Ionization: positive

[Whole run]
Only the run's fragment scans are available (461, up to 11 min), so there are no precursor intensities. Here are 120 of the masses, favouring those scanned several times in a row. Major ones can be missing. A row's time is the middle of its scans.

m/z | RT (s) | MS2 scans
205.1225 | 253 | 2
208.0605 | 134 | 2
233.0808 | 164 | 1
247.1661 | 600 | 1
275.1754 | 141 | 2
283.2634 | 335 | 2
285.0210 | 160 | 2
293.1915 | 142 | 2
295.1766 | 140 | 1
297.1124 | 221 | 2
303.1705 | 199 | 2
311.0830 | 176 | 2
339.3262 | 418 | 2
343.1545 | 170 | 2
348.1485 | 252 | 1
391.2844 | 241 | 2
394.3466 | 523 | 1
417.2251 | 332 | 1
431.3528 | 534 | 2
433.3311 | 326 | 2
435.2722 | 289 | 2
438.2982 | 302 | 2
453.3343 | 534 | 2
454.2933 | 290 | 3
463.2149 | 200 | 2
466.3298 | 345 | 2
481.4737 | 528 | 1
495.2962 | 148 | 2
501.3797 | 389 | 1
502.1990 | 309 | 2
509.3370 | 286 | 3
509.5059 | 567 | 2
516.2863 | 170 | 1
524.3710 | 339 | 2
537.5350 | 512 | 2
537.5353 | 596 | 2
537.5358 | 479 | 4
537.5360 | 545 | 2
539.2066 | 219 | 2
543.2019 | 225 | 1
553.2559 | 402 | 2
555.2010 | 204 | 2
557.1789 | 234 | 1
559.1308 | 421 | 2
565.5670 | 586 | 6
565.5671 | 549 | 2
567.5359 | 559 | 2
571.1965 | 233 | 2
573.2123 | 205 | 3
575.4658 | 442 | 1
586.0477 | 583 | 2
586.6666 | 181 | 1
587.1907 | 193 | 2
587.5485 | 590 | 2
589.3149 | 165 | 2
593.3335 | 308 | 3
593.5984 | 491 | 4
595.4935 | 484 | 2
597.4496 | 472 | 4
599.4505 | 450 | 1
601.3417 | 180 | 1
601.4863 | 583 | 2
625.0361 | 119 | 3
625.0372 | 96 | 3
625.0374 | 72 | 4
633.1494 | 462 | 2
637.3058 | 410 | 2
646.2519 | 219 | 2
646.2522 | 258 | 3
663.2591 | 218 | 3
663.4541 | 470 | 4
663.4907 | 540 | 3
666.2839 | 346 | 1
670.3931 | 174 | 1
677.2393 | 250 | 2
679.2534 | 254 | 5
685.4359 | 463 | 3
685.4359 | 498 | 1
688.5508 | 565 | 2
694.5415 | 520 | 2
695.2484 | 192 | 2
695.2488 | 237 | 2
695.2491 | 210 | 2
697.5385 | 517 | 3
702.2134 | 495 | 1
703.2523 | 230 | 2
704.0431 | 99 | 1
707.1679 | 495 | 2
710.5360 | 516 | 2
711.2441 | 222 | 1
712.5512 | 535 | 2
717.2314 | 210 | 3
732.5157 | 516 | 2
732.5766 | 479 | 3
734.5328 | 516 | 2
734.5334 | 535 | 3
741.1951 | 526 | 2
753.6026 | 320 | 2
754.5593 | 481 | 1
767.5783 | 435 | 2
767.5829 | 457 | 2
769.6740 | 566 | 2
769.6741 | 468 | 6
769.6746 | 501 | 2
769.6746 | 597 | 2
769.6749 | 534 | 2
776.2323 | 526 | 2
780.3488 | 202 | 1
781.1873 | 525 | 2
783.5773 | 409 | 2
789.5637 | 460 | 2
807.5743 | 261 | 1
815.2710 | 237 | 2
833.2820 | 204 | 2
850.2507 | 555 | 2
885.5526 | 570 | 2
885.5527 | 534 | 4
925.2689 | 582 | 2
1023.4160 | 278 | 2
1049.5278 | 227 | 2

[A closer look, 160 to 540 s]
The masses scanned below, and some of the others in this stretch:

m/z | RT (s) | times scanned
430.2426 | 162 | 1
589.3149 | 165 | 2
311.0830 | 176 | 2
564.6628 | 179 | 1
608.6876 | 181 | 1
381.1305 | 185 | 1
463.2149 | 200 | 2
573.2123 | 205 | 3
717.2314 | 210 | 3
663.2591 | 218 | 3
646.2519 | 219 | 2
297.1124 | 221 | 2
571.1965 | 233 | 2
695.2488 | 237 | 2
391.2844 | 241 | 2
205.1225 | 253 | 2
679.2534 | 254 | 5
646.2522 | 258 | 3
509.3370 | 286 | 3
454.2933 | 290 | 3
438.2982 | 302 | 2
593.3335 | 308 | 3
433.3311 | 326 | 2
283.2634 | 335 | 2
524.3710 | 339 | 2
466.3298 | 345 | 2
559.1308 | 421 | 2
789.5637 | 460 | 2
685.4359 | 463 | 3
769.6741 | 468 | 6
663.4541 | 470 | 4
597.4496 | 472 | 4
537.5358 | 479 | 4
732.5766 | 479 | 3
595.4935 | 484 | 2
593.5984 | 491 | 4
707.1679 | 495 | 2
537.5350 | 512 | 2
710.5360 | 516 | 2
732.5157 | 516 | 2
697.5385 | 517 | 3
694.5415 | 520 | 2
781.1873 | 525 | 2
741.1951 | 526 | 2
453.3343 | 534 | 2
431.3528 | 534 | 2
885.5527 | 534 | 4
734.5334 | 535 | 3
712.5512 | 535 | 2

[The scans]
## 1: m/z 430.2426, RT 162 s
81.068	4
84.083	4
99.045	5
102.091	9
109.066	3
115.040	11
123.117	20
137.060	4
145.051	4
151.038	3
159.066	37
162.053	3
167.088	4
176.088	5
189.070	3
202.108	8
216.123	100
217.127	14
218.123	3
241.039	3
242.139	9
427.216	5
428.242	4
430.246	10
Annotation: Likely COC(=O)CCC(=O)OCCN1C(C)(C)CC(OC(=O)CCC(=O)OC)CC1(C)C (C21H35NO8, [M+H]+).
Peaks:
- 102.091: C5H12NO+
- 123.117: C9H15+
- 137.060: C8H9O2+
- 159.066: C7H11O4+ (piece *CCOC(=O)CCC(=O)OC)
- 202.108: C9H16NO4+
- 216.123: C10H18NO4+
- 242.139: C12H20NO4+
Possible structures for C21H35NO8 [M+H]+ (probability):
- 77% COC(=O)CCC(=O)OCCN1C(C)(C)CC(OC(=O)CCC(=O)OC)CC1(C)C
- 23% none of these

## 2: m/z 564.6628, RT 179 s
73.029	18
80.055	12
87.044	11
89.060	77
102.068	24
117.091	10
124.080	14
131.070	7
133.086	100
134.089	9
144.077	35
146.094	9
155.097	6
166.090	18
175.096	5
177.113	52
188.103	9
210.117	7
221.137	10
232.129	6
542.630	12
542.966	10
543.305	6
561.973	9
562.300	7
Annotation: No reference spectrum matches. No confident formula. Fragments with one fitting formula: 144.077 C5H10N3O2+, 133.086 C6H13O3+, 131.070 C6H11O3+, 117.091 C6H13O2+, 89.060 C4H9O2+, 87.044 C4H7O2+. Possible markers: 133.086 (polyethylene glycol unit), 89.060 (polyethylene glycol unit).

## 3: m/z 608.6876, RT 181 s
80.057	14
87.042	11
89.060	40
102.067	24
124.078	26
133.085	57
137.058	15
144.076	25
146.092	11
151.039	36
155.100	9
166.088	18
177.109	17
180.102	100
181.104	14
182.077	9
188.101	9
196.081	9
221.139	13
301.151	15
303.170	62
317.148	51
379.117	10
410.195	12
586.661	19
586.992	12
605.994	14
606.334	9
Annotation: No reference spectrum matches. No confident formula. Fragments with one fitting formula: 146.092 C5H12N3O2+, 89.060 C4H9O2+. Possible markers: 89.060 (polyethylene glycol unit).

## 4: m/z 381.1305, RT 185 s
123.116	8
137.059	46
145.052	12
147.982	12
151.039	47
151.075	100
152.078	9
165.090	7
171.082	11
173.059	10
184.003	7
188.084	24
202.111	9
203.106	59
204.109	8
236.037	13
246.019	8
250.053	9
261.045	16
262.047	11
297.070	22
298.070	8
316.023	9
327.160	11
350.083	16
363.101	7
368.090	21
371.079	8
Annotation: Tentative composition C20H22NaO6+. This ion alone may not settle the call.
Peaks:
- 151.039: C8H7O3+
- 151.075: C9H11O2+
- 173.059: C11H9O2+
- 188.084: C12H12O2+•
- 203.106: C13H15O2+
- 262.047: C13H10O6+•

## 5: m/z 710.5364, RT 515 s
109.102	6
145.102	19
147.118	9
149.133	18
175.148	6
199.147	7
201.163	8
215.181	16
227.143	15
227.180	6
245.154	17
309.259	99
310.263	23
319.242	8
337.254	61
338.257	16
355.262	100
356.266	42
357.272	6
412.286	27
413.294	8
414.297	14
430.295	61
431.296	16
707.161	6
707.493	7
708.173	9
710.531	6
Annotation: Likely formula C44H71NO6 ([M+H]+, ion C44H72NO6+).
Peaks:
- 145.102: C11H13+
- 147.118: C11H15+
- 149.133: C11H17+
- 175.148: C13H19+
- 199.147: C15H19+
- 201.163: C15H21+
- 227.143: C16H19O+
- 227.180: C17H23+
- 245.154: C16H21O2+
- 309.259: C23H33+
- 319.242: C24H31+
- 337.254: C24H33O+
- 412.286: C26H38NO3+
- 430.295: C26H40NO4+
- 710.531: precursor
Possible structures for C44H71NO6 [M+H]+ (probability):
- 21% CCCCCC=CCC=CCCCCCCCC(=O)OC1CCC2(C)C(CCC3C2CC(=O)C2(C)C(C(C)CCC(=O)NCC(=O)O)CCC32)C1 (in silico)
- 79% none of these

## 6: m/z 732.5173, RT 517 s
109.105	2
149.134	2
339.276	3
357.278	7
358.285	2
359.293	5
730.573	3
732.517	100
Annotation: Elutes with scan 5, and together they fit one molecule, C44H71NO6, as [M+H]+ there and [M+Na]+ here. So this ion is probably C44H71NNaO6+.
Peaks:
- 357.278: C22H38NaO2+
- 359.293: C22H40NaO2+
- 732.517: precursor

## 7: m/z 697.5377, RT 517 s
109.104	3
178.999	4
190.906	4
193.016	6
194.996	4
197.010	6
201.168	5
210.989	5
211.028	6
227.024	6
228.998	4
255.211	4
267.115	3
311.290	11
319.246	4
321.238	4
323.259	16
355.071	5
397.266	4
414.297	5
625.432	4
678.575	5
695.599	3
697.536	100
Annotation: Tentative composition C44H73O6+. A better scan would help confirm this.

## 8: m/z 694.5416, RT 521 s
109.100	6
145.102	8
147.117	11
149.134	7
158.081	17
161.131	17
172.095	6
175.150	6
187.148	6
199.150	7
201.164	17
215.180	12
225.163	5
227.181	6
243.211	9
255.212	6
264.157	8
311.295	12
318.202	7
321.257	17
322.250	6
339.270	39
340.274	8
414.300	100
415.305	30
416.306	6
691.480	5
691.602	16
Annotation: Tentative composition C44H72NO5+. This ion alone may not settle the call.
Peaks:
- 145.102: C11H13+
- 147.117: C11H15+
- 158.081: C7H12NO3+
- 187.148: C14H19+
- 201.164: C15H21+
- 215.180: C16H23+
- 243.211: C18H27+
- 255.212: C19H27+
- 311.295: C20H39O2+
- 321.257: C24H33+
- 414.300: C26H40NO3+

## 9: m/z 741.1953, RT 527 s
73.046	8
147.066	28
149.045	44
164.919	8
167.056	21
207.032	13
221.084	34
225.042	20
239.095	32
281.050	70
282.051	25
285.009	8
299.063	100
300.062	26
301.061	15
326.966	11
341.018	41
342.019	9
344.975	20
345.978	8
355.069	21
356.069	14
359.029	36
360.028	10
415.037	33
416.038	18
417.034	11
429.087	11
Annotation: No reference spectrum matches. No confident formula. Fragments with one fitting formula: 149.045 C5H9O5+, 147.066 C6H11O4+.

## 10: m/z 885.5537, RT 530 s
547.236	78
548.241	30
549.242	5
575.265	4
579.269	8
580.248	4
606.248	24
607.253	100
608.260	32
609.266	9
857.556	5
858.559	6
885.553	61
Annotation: Likely formula C55H72N4O6 ([M+H]+, ion C55H73N4O6+).

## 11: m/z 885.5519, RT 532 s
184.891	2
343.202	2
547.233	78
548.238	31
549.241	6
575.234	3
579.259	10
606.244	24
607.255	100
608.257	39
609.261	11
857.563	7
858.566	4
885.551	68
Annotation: Likely formula C55H72N4O6 ([M+H]+, ion C55H73N4O6+).
Peaks:
- 547.233: C33H31N4O4+
- 579.259: C34H35N4O5+
- 607.255: C35H35N4O6+
- 885.551: precursor

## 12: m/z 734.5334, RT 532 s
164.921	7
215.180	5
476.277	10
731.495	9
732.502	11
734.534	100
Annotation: Tentative composition C41H72N3O8+. A better scan would help confirm this.

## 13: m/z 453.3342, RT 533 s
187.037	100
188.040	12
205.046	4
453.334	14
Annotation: Tentative composition C28H46NaO3+.
Peaks:
- 187.037: C9H8NaO3+
- 453.334: precursor
Possible structures for C28H46O3 [M+Na]+ (probability):
- 11% Cc1c(O)cc2c(c1C=O)OC(C)(CCCC(C)CCCC(C)CCCC(C)C)CC2
- 10% Cc1cc(O)c(C=O)c2c1OC(C)(CCCC(C)CCCC(C)CCCC(C)C)CC2
- 6% CC(=O)c1c(O)ccc2c1OC(C)(CCCC(C)CCCC(C)CCCC(C)C)CC2
- 4% CC(=O)c1cc2c(cc1O)OC(C)(CCCC(C)CCCC(C)CCCC(C)C)CC2
- 69% none of these

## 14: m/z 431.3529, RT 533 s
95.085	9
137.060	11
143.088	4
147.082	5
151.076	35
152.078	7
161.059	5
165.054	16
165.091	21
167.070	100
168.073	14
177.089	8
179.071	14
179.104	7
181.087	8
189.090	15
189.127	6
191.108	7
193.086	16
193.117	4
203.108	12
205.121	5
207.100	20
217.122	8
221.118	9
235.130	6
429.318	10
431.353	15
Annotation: Likely formula C28H46O3 ([M+H]+, ion C28H47O3+).
Peaks:
- 95.085: C7H11+
- 137.060: C8H9O2+
- 151.076: C9H11O2+
- 165.091: C10H13O2+
- 167.070: C9H11O3+
- 179.071: C10H11O3+
- 189.090: C12H13O2+
- 189.127: C13H17O+
- 193.086: C11H13O3+
- 203.108: C13H15O2+
- 205.121: C13H17O2+
- 217.122: C14H17O2+
- 221.118: C13H17O3+
- 431.353: precursor
Possible structures for C28H46O3 [M+H]+ (probability):
- 11% CC1=C(C)C2=C(CCC(C)(CCCC(C)CCCC(C)CCCC(C)C)O2)C(=O)C1=O
- 6% CC(=CCC1=C(O)C(C)=C(C)C(=O)C1=O)CCCC(C)CCCC(C)CCCC(C)C
- 5% Cc1c(O)cc2c(c1C)OC(C)(CCCC(C)CCCC(C)CCCC(C)C)CC2=O
- 3% Cc1c(O)cc2c(c1C=O)OC(C)(CCCC(C)CCCC(C)CCCC(C)C)CC2
- 75% none of these

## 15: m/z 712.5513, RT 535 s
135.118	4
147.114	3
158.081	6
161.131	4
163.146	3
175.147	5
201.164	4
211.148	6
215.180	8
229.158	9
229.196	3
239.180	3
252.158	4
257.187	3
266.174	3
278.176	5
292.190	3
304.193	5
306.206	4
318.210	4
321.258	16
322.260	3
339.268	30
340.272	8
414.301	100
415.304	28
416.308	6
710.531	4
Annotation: Tentatively CCCCCC=CCC=CCCCCCCCC(=O)OC1CCC2(C)C(CCC3C2CC(O)C2(C)C(C(C)CCC(=O)NCC(=O)O)CCC32)C1 or a related isomer (C44H73NO6, [M+H]+).
Peaks:
- 158.081: C7H12NO3+
- 175.147: C13H19+
- 201.164: C15H21+
- 211.148: C16H19+
- 215.180: C16H23+
- 229.158: C16H21O+
- 321.258: C24H33+
- 339.268: C24H35O+
- 414.301: C26H40NO3+

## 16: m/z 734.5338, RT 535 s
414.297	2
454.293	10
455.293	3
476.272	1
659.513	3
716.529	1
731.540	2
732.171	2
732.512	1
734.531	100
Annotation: Comes out with scan 15, and the two masses fit one molecule, C44H73NO6, as [M+H]+ there and [M+Na]+ here. The ion is then C44H73NNaO6+.
Peaks:
- 414.297: C24H41NNaO3+
- 454.293: C26H41NNaO4+
- 659.513: C40H69NO6+•
- 734.531: precursor
Possible structures for C44H73NO6 [M+Na]+ (probability):
- 39% CCCCCC=CCC=CCCCCCCCC(=O)OC1CCC2(C)C(CCC3C2CC(O)C2(C)C(C(C)CCC(=O)NCC(=O)O)CCC32)C1
- 5% CCCCCC=CCC=CCCCCCCCC(=O)OC1CCC2(C)C(C1)CC(O)C1C2CCC2(C)C(C(C)CCC(=O)NCC(=O)O)CCC12 (in silico)
- 56% none of these

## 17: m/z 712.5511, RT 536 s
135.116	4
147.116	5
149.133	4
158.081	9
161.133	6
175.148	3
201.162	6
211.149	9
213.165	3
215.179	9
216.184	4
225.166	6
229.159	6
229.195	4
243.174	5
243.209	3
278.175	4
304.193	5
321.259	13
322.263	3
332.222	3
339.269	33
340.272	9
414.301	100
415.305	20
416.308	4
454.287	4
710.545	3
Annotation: Tentatively CCCCCC=CCC=CCCCCCCCC(=O)OC1CCC2(C)C(CCC3C2CC(O)C2(C)C(C(C)CCC(=O)NCC(=O)O)CCC32)C1 or a related isomer (C44H73NO6, [M+H]+).
Peaks:
- 147.116: C11H15+
- 149.133: C11H17+
- 158.081: C7H12NO3+
- 161.133: C12H17+
- 215.179: C16H23+
- 229.159: C16H21O+
- 243.174: C17H23O+
- 278.175: C16H24NO3+
- 321.259: C24H33+
- 339.269: C24H35O+
- 414.301: C26H40NO3+

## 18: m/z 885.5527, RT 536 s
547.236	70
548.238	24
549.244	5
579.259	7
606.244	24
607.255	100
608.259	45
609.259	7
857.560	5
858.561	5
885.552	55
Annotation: Likely formula C55H72N4O6 ([M+H]+, ion C55H73N4O6+).
Peaks:
- 579.259: C34H35N4O5+
- 607.255: C35H35N4O6+
- 857.560: C54H73N4O5+
- 885.552: precursor

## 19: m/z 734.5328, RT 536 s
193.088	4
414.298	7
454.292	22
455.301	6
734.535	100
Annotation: Appears at about the same time as scan 15, and together they fit one molecule, C44H73NO6, as [M+H]+ there and [M+Na]+ here. That would make the ion C44H73NNaO6+.
Peaks:
- 193.088: C14H11N+•
- 414.298: C24H41NNaO3+
- 454.292: C26H41NNaO4+
- 455.301: C26H42NNaO4+•
- 734.535: precursor
Possible structures for C44H73NO6 [M+Na]+ (probability):
- 39% CCCCCC=CCC=CCCCCCCCC(=O)OC1CCC2(C)C(CCC3C2CC(O)C2(C)C(C(C)CCC(=O)NCC(=O)O)CCC32)C1
- 5% CCCCCC=CCC=CCCCCCCCC(=O)OC1CCC2(C)C(C1)CC(O)C1C2CCC2(C)C(C(C)CCC(=O)NCC(=O)O)CCC12 (in silico)
- 56% none of these

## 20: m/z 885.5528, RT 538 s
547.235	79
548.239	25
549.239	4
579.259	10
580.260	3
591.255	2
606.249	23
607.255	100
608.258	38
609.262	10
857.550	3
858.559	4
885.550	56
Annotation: Likely formula C55H72N4O6 ([M+H]+, ion C55H73N4O6+). Class: Tetrapyrroles and derivatives.
Peaks:
- 547.235: C33H31N4O4+
- 579.259: C34H35N4O5+
- 606.249: C35H34N4O6+•
- 607.255: C35H35N4O6+
- 885.550: precursor

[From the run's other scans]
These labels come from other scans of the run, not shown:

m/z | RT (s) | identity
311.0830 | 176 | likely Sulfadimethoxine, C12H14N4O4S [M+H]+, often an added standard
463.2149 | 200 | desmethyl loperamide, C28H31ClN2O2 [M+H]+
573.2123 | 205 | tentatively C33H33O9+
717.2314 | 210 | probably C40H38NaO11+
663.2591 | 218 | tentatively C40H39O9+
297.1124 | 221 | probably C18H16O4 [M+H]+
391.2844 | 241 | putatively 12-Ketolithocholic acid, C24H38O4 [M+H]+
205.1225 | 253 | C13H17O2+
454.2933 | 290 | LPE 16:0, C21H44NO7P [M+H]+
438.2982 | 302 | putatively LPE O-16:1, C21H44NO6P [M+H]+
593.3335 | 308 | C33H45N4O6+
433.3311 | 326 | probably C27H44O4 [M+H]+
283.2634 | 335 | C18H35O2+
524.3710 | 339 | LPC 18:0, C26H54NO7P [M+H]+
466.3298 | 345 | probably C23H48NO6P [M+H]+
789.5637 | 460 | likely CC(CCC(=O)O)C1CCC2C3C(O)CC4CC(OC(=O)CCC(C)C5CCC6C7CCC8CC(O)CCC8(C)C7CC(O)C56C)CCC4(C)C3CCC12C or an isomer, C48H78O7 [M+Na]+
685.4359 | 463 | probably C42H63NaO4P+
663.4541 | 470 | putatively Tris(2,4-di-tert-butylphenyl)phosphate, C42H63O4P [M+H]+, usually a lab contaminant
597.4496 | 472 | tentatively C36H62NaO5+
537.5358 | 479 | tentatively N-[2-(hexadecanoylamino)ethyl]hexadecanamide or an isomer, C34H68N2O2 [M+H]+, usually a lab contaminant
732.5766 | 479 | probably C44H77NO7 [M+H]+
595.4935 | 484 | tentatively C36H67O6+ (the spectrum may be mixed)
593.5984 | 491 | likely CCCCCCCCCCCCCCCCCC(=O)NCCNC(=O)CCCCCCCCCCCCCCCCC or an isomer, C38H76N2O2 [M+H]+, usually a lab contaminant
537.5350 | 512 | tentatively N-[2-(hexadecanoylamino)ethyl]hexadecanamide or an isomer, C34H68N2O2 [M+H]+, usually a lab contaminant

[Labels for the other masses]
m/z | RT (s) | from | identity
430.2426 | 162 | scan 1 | likely COC(=O)CCC(=O)OCCN1C(C)(C)CC(OC(=O)CCC(=O)OC)CC1(C)C, C21H35NO8 [M+H]+, usually a lab contaminant
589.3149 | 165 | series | probably a PEG-type polymer or detergent, in a series with steps of C2H4O
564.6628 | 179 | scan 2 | unassigned
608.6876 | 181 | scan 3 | unassigned
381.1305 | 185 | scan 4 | tentatively C20H22NaO6+
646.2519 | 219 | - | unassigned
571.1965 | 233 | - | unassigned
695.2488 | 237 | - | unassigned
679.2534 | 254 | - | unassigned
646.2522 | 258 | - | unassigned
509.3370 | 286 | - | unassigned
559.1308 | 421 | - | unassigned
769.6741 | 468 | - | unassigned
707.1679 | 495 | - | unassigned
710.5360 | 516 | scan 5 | probably C44H71NO6 [M+H]+
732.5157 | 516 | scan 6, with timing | probably [M+Na]+ of the molecule that gives 710.5360 (C44H71NO6)
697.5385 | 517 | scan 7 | tentatively C44H73O6+
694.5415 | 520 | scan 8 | tentatively C44H72NO5+
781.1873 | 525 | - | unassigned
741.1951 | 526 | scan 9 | unassigned
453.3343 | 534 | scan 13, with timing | probably [M+Na]+ of the molecule that gives 431.3528 (C28H46O3)
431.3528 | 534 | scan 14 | probably C28H46O3 [M+H]+
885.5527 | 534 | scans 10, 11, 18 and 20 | probably C55H72N4O6 [M+H]+
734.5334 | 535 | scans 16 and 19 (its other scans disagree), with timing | probably [M+Na]+ of the molecule that gives 712.5512 (C44H73NO6)
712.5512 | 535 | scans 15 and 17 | tentatively CCCCCC=CCC=CCCCCCCCC(=O)OC1CCC2(C)C(CCC3C2CC(O)C2(C)C(C(C)CCC(=O)NCC(=O)O)CCC32)C1 or an isomer, C44H73NO6 [M+H]+

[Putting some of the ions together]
- At 516 s, 2 masses probably come from one molecule, C44H71NO6: 710.5360 [M+H]+ and 732.5157 [M+Na]+.
- At 534 s, 2 masses probably come from one molecule, C28H46O3: 431.3528 [M+H]+ and 453.3343 [M+Na]+.
- At 535 s, 2 masses probably come from one molecule, tentatively CCCCCC=CCC=CCCCCCCCC(=O)OC1CCC2(C)C(CCC3C2CC(O)C2(C)C(C(C)CCC(=O)NCC(=O)O)CCC32)C1 or an isomer (C44H73NO6): 712.5512 [M+H]+ and 734.5334 [M+Na]+.